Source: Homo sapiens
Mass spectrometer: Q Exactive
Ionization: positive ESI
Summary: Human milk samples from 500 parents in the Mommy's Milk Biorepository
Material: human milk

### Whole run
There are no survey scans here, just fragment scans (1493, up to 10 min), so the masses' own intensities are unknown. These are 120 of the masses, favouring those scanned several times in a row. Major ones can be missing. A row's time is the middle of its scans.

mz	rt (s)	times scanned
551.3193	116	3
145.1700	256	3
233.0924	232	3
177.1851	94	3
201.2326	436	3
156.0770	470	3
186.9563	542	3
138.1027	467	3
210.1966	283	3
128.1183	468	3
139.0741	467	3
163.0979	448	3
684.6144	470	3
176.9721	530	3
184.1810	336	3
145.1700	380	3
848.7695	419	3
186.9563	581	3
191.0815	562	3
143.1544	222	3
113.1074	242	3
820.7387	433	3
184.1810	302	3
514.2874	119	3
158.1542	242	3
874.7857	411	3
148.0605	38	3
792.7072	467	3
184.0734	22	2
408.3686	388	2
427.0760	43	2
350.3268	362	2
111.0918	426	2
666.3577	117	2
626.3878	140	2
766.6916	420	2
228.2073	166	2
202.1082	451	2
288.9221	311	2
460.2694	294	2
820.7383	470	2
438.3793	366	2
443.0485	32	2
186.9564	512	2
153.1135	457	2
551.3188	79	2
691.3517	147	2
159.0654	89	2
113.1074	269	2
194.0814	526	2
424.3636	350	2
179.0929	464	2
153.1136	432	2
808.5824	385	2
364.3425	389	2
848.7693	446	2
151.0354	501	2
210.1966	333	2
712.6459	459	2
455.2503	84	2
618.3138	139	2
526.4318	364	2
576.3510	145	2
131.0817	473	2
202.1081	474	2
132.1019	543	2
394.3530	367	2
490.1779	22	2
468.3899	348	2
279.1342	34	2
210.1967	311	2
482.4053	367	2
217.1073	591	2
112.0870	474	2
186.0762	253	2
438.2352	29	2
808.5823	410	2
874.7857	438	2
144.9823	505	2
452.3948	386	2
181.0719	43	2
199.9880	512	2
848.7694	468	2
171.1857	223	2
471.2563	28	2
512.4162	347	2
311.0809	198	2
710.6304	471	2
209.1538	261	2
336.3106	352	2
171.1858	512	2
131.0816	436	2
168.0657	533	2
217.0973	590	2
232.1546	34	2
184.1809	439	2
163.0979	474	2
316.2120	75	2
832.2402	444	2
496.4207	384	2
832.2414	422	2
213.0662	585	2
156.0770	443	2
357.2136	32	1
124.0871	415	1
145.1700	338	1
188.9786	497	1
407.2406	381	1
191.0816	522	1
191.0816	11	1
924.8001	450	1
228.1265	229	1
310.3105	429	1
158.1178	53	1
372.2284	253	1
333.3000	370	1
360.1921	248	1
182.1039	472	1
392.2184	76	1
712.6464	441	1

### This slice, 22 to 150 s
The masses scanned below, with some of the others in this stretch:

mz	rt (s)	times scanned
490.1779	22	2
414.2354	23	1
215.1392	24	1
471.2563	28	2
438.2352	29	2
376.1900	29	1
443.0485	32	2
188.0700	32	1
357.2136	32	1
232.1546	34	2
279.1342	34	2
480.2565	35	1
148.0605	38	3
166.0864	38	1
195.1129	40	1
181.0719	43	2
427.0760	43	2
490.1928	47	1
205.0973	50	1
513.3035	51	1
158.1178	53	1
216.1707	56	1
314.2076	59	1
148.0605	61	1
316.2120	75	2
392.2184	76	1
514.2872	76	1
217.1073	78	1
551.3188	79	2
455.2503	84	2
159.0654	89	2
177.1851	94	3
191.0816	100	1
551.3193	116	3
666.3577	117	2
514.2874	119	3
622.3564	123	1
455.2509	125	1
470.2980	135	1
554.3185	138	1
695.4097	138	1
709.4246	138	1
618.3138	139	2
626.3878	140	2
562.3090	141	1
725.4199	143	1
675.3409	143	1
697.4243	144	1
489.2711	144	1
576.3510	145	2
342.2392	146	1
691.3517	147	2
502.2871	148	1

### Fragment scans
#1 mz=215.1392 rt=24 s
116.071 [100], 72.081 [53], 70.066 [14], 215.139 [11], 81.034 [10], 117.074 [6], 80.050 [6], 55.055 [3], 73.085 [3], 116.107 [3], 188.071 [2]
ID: Neutral formula C10H18N2O3 ([M+H]+); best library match Valylproline, SMILES CC(C)C(N)C(=O)N1CCCC1C(=O)O. Compound class: Carboxylic acids and derivatives.
Peaks:
  55.055 = C4H7+
  70.066 = C4H8N+ pyrrolinium (proline/pyrrolidine immonium)
  72.081 = C4H10N+ valine immonium
  116.071 = C5H10NO2+ loss of C5H9NO
  215.139 = precursor

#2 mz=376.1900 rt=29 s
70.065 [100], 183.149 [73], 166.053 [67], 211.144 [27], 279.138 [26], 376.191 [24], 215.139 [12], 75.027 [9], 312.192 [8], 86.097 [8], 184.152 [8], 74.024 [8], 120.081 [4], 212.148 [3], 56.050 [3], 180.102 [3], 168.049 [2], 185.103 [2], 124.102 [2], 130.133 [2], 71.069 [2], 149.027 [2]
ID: Likely formula C16H29N3O5S ([M+H]+, ion C16H30N3O5S+).
Possible structures for C16H29N3O5S [M+H]+ (probability):
  CCC(C)C(NC(=O)C1CCCN1)C(=O)NC(CCS(C)=O)C(=O)O (in silico) (9%)
  CC(C)CC(NC(=O)C1CCCN1)C(=O)NC(CCS(C)=O)C(=O)O (in silico) (4%)
  not listed (87%)
Peaks:
  70.065 = C4H8N+
  74.024 = C2H4NO2+
  75.027 = C3H7S+
  86.097 = C5H12N+
  166.053 = C5H12NO3S+
  183.149 = C10H19N2O+
  211.144 = C11H19N2O2+
  215.139 = C10H19N2O3+
  279.138 = C11H23N2O4S+ loss of C5H7NO
  312.192 = C15H26N3O4+ loss of CH4OS
  376.191 = precursor

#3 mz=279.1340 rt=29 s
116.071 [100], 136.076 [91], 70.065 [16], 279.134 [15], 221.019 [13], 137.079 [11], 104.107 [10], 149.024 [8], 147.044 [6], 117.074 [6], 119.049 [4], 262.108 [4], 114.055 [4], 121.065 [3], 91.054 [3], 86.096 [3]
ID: Neutral formula C14H18N2O4 ([M+H]+); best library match tyrosyl-proline, SMILES NC(Cc1ccc(O)cc1)C(=O)N1CCCC1C(=O)O. Class: Carboxylic acids and derivatives.
Peaks:
  70.065 = C4H8N+ pyrrolinium (proline/pyrrolidine immonium)
  86.096 = C5H12N+
  91.054 = C7H7+ benzyl/tropylium
  114.055 = C5H8NO2+
  116.071 = C5H10NO2+
  119.049 = C8H7O+
  121.065 = C8H9O+
  136.076 = C8H10NO+ tyrosine immonium
  147.044 = C9H7O2+
  149.024 = C8H5O3+
  262.108 = C14H16NO4+ loss of NH3
  279.134 = precursor

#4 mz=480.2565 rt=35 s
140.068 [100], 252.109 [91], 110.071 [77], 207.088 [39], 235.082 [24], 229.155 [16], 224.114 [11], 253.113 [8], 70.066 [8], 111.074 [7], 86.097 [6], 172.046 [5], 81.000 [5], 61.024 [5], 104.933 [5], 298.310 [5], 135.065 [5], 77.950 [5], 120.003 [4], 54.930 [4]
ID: Likely formula C21H33N7O6 ([M+H]+, ion C21H34N7O6+). Class: Polypeptides.
Peaks:
  70.066 = C4H8N+
  86.097 = C5H12N+
  110.071 = C5H8N3+
  135.065 = C5H11O4+
  207.088 = C9H11N4O2+
  224.114 = C9H14N5O2+
  229.155 = C11H21N2O3+
  235.082 = C10H11N4O3+
  252.109 = C10H14N5O3+

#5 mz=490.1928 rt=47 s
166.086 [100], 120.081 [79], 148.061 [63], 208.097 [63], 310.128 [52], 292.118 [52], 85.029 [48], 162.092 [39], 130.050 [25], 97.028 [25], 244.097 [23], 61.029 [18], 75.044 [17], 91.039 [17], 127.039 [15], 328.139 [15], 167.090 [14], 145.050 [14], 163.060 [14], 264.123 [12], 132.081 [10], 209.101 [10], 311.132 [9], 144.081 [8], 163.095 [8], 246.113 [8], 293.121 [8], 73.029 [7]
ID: The ion is C21H32NO12+. Class: Carboxylic acids and derivatives.
Peaks:
  61.029 = C2H5O2+
  73.029 = C3H5O2+
  75.044 = C3H7O2+
  85.029 = C4H5O2+
  91.039 = C3H7O3+
  97.028 = C5H5O2+
  120.081 = C8H10N+
  127.039 = C6H7O3+
  130.050 = C5H8NO3+
  132.081 = C9H10N+
  144.081 = C10H10N+
  145.050 = C6H9O4+
  148.061 = C5H10NO4+
  162.092 = C10H12NO+
  163.060 = C6H11O5+
  166.086 = C9H12NO2+
  208.097 = C11H14NO3+
  244.097 = C14H14NO3+
  246.113 = C14H16NO3+
  264.123 = C14H18NO4+
  292.118 = C15H18NO5+
  328.139 = C15H22NO7+

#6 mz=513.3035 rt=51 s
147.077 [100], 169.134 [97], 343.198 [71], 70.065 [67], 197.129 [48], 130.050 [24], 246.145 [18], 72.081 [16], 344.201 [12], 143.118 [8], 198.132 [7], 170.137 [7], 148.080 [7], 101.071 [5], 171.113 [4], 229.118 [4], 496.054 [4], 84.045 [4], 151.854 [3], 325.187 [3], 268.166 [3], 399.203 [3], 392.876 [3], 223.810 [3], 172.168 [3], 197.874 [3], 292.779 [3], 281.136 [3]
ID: Likely formula C23H40N6O7 ([M+H]+, ion C23H41N6O7+). Class: Polypeptides.
Possible structures for C23H40N6O7 [M+H]+ (probability):
  CC(N)C(=O)NC(C(=O)N1CCCC1C(=O)NC(C(=O)NC(CCC(N)=O)C(=O)O)C(C)C)C(C)C (in silico) (22%)
  not listed (78%)
Peaks:
  70.065 = C4H8N+
  72.081 = C4H10N+
  101.071 = C4H9N2O+
  130.050 = C5H8NO3+
  143.118 = C7H15N2O+
  147.077 = C5H11N2O3+
  169.134 = C9H17N2O+
  171.113 = C8H15N2O2+
  197.129 = C10H17N2O2+
  229.118 = C10H17N2O4+
  246.145 = C10H20N3O4+
  343.198 = C15H27N4O5+

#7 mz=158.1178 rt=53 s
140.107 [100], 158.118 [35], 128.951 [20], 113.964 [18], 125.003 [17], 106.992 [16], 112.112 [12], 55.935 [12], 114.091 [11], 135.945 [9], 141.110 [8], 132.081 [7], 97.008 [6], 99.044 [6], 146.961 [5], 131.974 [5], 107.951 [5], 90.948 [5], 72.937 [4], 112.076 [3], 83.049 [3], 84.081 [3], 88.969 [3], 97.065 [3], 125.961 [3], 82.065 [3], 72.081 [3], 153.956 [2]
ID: The ion is C8H16NO2+.
Peaks:
  99.044 = C5H7O2+ loss of C3H9N
  112.112 = C7H14N+ loss of CH2O2
  114.091 = C6H12NO+ loss of C2H4O
  140.107 = C8H14NO+ loss of H2O
  158.118 = precursor

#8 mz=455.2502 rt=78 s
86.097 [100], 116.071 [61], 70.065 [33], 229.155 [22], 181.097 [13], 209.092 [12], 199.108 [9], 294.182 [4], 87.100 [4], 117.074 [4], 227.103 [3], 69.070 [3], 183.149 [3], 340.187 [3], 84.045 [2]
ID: Likely formula C21H34N4O7 ([M+H]+, ion C21H35N4O7+). Class: Polypeptides.
Possible structures for C21H34N4O7 [M+H]+ (probability):
  CCC(C)C(NC(=O)C1CCCN1C(=O)C(N)CCC(=O)O)C(=O)N1CCCC1C(=O)O (in silico) (15%)
  not listed (85%)
Peaks:
  70.065 = C4H8N+
  86.097 = C5H12N+
  116.071 = C5H10NO2+
  181.097 = C9H13N2O2+
  199.108 = C9H15N2O3+
  209.092 = C10H13N2O3+
  229.155 = C11H21N2O3+
  294.182 = C15H24N3O3+

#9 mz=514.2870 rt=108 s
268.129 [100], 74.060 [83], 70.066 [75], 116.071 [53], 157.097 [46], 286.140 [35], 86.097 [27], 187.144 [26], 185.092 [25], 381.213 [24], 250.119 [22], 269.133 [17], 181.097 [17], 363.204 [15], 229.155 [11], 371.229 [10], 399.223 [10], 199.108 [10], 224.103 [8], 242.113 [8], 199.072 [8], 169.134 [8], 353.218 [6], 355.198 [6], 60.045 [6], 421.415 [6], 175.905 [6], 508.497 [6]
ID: Likely formula C23H39N5O8 ([M+H]+, ion C23H40N5O8+). Class: Polypeptides.
Peaks:
  60.045 = C2H6NO+
  70.066 = C4H8N+
  74.060 = C3H8NO+
  86.097 = C5H12N+
  116.071 = C5H10NO2+
  157.097 = C7H13N2O2+
  169.134 = C9H17N2O+
  181.097 = C9H13N2O2+
  185.092 = C8H13N2O3+
  187.144 = C9H19N2O2+
  199.072 = C8H11N2O4+
  199.108 = C9H15N2O3+
  224.103 = C10H14N3O3+
  229.155 = C11H21N2O3+
  242.113 = C10H16N3O4+
  250.119 = C12H16N3O3+
  268.129 = C12H18N3O4+
  286.140 = C12H20N3O5+
  355.198 = C16H27N4O5+
  363.204 = C18H27N4O4+
  371.229 = C17H31N4O5+
  381.213 = C18H29N4O5+

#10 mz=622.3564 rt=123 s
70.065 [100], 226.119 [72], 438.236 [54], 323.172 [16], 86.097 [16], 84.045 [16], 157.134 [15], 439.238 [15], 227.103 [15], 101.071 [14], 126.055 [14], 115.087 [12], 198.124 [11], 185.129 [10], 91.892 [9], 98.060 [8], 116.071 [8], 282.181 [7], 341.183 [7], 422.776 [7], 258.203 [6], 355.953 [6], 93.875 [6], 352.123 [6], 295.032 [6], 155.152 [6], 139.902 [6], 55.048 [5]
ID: Likely formula C29H47N7O8 ([M+H]+, ion C29H48N7O8+). Class: Polypeptides.
Peaks:
  70.065 = C4H8N+
  84.045 = C4H6NO+
  86.097 = C5H12N+
  98.060 = C5H8NO+
  101.071 = C4H9N2O+
  115.087 = C5H11N2O+
  116.071 = C5H10NO2+
  126.055 = C6H8NO2+
  157.134 = C8H17N2O+
  185.129 = C9H17N2O2+
  198.124 = C9H16N3O2+
  226.119 = C10H16N3O3+
  227.103 = C10H15N2O4+
  282.181 = C14H24N3O3+
  323.172 = C15H23N4O4+
  341.183 = C15H25N4O5+
  438.236 = C20H32N5O6+

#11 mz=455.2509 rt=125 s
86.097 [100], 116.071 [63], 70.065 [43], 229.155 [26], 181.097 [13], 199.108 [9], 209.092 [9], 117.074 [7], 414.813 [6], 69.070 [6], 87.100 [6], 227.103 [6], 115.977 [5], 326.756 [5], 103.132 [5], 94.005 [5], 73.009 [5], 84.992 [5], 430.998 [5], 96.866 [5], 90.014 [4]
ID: Likely formula C21H34N4O7 ([M+H]+, ion C21H35N4O7+). Class: Polypeptides.
Possible structures for C21H34N4O7 [M+H]+ (probability):
  CCC(C)C(NC(=O)C1CCCN1C(=O)C(N)CCC(=O)O)C(=O)N1CCCC1C(=O)O (in silico) (15%)
  not listed (85%)
Peaks:
  69.070 = C5H9+
  70.065 = C4H8N+
  84.992 = C3HO3+
  86.097 = C5H12N+
  116.071 = C5H10NO2+
  181.097 = C9H13N2O2+
  199.108 = C9H15N2O3+
  209.092 = C10H13N2O3+
  227.103 = C10H15N2O4+
  229.155 = C11H21N2O3+

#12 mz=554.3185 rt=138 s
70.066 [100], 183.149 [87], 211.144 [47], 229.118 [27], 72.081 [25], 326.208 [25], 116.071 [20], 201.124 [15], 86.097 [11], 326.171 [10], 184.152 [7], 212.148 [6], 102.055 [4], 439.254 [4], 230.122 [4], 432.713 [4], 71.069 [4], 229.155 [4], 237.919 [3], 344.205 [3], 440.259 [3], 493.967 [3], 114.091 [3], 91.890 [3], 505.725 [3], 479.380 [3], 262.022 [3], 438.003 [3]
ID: Likely formula C26H43N5O8 ([M+H]+, ion C26H44N5O8+). Class: Polypeptides.
Peaks:
  70.066 = C4H8N+
  72.081 = C4H10N+
  86.097 = C5H12N+
  102.055 = C4H8NO2+
  116.071 = C5H10NO2+
  183.149 = C10H19N2O+
  201.124 = C9H17N2O3+
  211.144 = C11H19N2O2+
  229.118 = C10H17N2O4+
  326.171 = C15H24N3O5+
  326.208 = C16H28N3O4+

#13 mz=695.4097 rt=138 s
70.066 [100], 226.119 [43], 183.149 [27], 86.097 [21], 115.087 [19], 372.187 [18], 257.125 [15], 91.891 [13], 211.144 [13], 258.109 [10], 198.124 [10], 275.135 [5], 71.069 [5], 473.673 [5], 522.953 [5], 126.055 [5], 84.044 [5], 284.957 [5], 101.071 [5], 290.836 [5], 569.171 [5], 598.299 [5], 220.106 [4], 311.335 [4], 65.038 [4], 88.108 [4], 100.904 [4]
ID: Likely formula C32H54N8O9 ([M+H]+, ion C32H55N8O9+). Class: Polypeptides.
Peaks:
  65.038 = C5H5+
  70.066 = C4H8N+
  84.044 = C4H6NO+
  86.097 = C5H12N+
  101.071 = C4H9N2O+
  115.087 = C5H11N2O+
  126.055 = C6H8NO2+
  183.149 = C10H19N2O+
  198.124 = C9H16N3O2+
  211.144 = C11H19N2O2+
  226.119 = C10H16N3O3+
  257.125 = C10H17N4O4+
  275.135 = C10H19N4O5+
  372.187 = C15H26N5O6+

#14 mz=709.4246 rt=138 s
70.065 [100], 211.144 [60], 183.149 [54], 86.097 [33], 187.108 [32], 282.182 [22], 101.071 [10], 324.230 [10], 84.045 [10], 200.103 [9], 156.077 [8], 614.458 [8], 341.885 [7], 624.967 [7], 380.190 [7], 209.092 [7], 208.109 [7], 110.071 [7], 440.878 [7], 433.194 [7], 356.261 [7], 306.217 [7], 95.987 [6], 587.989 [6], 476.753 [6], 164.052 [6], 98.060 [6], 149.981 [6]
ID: Small ions: 156.077 C6H10N3O2+, 110.071 C5H8N3+, 101.071 C4H9N2O+, 98.060 C5H8NO+, 86.097 C5H12N+, 84.045 C4H6NO+, 70.065 C4H8N+. Possible markers: 86.097 (leucine or isoleucine immonium), 70.065 (proline immonium).

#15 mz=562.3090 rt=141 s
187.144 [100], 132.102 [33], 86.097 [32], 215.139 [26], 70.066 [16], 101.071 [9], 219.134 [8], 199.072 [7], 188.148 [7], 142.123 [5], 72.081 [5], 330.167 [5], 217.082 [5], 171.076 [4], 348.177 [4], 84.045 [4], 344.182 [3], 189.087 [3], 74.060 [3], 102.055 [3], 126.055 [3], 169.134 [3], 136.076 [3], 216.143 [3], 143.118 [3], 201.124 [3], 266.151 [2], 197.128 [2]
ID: Small ions: 142.123 C8H16NO+, 132.102 C6H14NO2+, 101.071 C4H9N2O+, 86.097 C5H12N+, 72.081 C4H10N+, 70.066 C4H8N+. Possible markers: 86.097 (leucine or isoleucine immonium), 70.066 (proline immonium). Tentative formulas, best first: C24H44N5O10+ 0.18.

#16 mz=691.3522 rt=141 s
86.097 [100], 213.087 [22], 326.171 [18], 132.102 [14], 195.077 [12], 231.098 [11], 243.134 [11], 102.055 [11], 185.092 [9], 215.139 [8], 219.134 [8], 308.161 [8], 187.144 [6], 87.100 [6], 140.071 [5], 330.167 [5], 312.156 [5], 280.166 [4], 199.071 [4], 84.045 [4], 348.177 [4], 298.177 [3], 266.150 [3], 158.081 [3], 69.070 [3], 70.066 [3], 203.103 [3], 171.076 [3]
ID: The ion is C29H51N6O13+.
Peaks:
  84.045 = C4H6NO+
  86.097 = C5H12N+
  102.055 = C4H8NO2+
  132.102 = C6H14NO2+
  140.071 = C7H10NO2+
  185.092 = C8H13N2O3+
  187.144 = C9H19N2O2+
  195.077 = C9H11N2O3+
  199.071 = C8H11N2O4+
  213.087 = C9H13N2O4+
  215.139 = C10H19N2O3+
  219.134 = C9H19N2O4+
  231.098 = C9H15N2O5+
  243.134 = C11H19N2O4+
  280.166 = C14H22N3O3+
  308.161 = C15H22N3O4+
  312.156 = C14H22N3O5+
  326.171 = C15H24N3O5+
  330.167 = C14H24N3O6+

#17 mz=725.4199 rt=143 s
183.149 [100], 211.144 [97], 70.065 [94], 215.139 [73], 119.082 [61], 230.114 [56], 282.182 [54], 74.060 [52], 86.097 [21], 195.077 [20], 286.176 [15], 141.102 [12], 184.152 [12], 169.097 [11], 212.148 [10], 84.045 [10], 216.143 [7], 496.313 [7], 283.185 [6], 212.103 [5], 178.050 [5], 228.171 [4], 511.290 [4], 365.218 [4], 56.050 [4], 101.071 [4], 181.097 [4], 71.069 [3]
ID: Small ions: 169.097 C8H13N2O2+, 141.102 C7H13N2O+, 119.082 C4H11N2O2+, 86.097 C5H12N+, 84.045 C4H6NO+, 74.060 C3H8NO+, 70.065 C4H8N+. Possible markers: 86.097 (leucine or isoleucine immonium), 70.065 (proline immonium).

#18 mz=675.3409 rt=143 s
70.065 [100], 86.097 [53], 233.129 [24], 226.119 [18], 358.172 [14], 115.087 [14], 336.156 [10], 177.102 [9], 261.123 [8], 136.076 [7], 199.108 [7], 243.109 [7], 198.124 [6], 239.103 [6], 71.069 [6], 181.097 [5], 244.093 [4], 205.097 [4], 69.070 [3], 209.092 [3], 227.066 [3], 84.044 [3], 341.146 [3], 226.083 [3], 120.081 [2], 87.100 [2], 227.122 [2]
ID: Small ions: 136.076 C8H10NO+, 115.087 C5H11N2O+, 86.097 C5H12N+, 70.065 C4H8N+. Possible markers: 86.097 (leucine or isoleucine immonium), 70.065 (proline immonium). Tentative formulas, best first: C25H51N6O15+ 0.47.

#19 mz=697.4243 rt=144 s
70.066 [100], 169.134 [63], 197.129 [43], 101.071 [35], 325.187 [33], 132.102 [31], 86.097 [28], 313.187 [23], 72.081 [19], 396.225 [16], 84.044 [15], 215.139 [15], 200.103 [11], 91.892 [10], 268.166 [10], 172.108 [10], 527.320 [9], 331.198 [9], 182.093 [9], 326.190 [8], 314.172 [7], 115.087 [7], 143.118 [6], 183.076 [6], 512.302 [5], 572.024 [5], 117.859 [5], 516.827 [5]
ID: Likely formula C32H56N8O9 ([M+H]+, ion C32H57N8O9+).
Peaks:
  70.066 = C4H8N+
  72.081 = C4H10N+
  84.044 = C4H6NO+
  86.097 = C5H12N+
  101.071 = C4H9N2O+
  115.087 = C5H11N2O+
  132.102 = C6H14NO2+
  143.118 = C7H15N2O+
  169.134 = C9H17N2O+
  172.108 = C7H14N3O2+
  182.093 = C8H12N3O2+
  183.076 = C8H11N2O3+
  197.129 = C10H17N2O2+
  200.103 = C8H14N3O3+
  215.139 = C10H19N2O3+
  268.166 = C13H22N3O3+
  313.187 = C14H25N4O4+
  314.172 = C15H20N7O+
  331.198 = C14H27N4O5+
  396.225 = C18H30N5O5+
  527.320 = C24H43N6O7+

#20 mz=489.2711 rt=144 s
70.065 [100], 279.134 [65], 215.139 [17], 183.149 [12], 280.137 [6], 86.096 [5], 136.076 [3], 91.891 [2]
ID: Small ions: 86.096 C5H12N+, 70.065 C4H8N+. Possible markers: 70.065 (proline immonium). Tentative formulas, best first: C25H37N4O6+ 0.21.

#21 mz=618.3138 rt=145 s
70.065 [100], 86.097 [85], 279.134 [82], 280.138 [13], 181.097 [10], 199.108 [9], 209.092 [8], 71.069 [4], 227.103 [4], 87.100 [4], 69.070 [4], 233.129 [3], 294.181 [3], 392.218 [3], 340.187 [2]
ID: The ion is C30H44N5O9+. Class: Polypeptides.
Peaks:
  70.065 = C4H8N+
  86.097 = C5H12N+
  181.097 = C9H13N2O2+
  199.108 = C9H15N2O3+
  209.092 = C10H13N2O3+
  227.103 = C10H15N2O4+
  279.134 = C14H19N2O4+

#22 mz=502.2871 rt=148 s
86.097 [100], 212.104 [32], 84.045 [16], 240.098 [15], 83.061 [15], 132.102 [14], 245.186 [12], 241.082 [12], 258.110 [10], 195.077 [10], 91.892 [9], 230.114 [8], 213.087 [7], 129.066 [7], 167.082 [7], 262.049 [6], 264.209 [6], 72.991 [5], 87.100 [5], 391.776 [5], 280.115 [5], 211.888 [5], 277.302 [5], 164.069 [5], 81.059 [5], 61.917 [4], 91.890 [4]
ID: Small ions: 167.082 C8H11N2O2+, 132.102 C6H14NO2+, 129.066 C5H9N2O2+, 86.097 C5H12N+, 84.045 C4H6NO+, 83.061 C4H7N2+. Possible markers: 86.097 (leucine or isoleucine immonium), 84.045 (glutamate or glutamine fragment).

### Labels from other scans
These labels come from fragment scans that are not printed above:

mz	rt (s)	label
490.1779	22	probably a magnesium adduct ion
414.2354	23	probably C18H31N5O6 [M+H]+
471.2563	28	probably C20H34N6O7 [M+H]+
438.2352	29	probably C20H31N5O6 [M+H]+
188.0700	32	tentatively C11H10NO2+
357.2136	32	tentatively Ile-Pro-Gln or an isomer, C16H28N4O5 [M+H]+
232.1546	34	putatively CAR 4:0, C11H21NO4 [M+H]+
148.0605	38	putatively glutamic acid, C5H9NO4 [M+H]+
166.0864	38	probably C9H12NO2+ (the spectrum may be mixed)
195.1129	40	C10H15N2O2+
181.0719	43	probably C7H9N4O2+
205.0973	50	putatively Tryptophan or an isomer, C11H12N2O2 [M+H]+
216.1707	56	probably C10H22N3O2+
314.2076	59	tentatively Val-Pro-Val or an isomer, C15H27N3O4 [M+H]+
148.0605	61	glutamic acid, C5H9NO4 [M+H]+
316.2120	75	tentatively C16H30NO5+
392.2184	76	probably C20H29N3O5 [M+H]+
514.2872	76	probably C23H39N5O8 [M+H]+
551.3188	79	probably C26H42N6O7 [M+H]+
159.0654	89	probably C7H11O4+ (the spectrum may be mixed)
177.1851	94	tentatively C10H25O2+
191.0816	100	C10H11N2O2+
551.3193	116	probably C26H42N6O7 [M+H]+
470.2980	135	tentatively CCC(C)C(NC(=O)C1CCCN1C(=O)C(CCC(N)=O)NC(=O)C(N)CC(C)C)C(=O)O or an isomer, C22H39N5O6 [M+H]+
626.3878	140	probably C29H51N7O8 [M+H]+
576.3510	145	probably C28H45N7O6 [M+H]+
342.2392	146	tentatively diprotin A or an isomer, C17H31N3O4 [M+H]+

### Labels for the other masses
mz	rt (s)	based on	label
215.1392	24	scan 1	putatively Valylproline, C10H18N2O3 [M+H]+
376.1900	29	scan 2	probably C16H29N3O5S [M+H]+
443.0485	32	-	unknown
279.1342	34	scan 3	putatively tyrosyl-proline, C14H18N2O4 [M+H]+
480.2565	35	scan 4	probably C21H33N7O6 [M+H]+
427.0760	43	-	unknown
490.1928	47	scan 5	C21H32NO12+
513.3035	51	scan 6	probably C23H40N6O7 [M+H]+
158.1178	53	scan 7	C8H16NO2+
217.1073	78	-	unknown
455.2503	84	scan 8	probably C21H34N4O7 [M+H]+
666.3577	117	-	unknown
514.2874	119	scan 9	probably C23H39N5O8 [M+H]+
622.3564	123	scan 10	probably C29H47N7O8 [M+H]+
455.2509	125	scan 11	probably C21H34N4O7 [M+H]+
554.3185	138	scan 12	probably C26H43N5O8 [M+H]+
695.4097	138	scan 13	probably C32H54N8O9 [M+H]+
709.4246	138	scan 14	unknown
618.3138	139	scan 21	C30H44N5O9+
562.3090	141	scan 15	unknown
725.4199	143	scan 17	unknown
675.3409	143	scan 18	unknown
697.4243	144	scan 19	probably C32H56N8O9 [M+H]+
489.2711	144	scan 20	unknown
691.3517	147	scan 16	C29H51N6O13+
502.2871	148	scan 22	unknown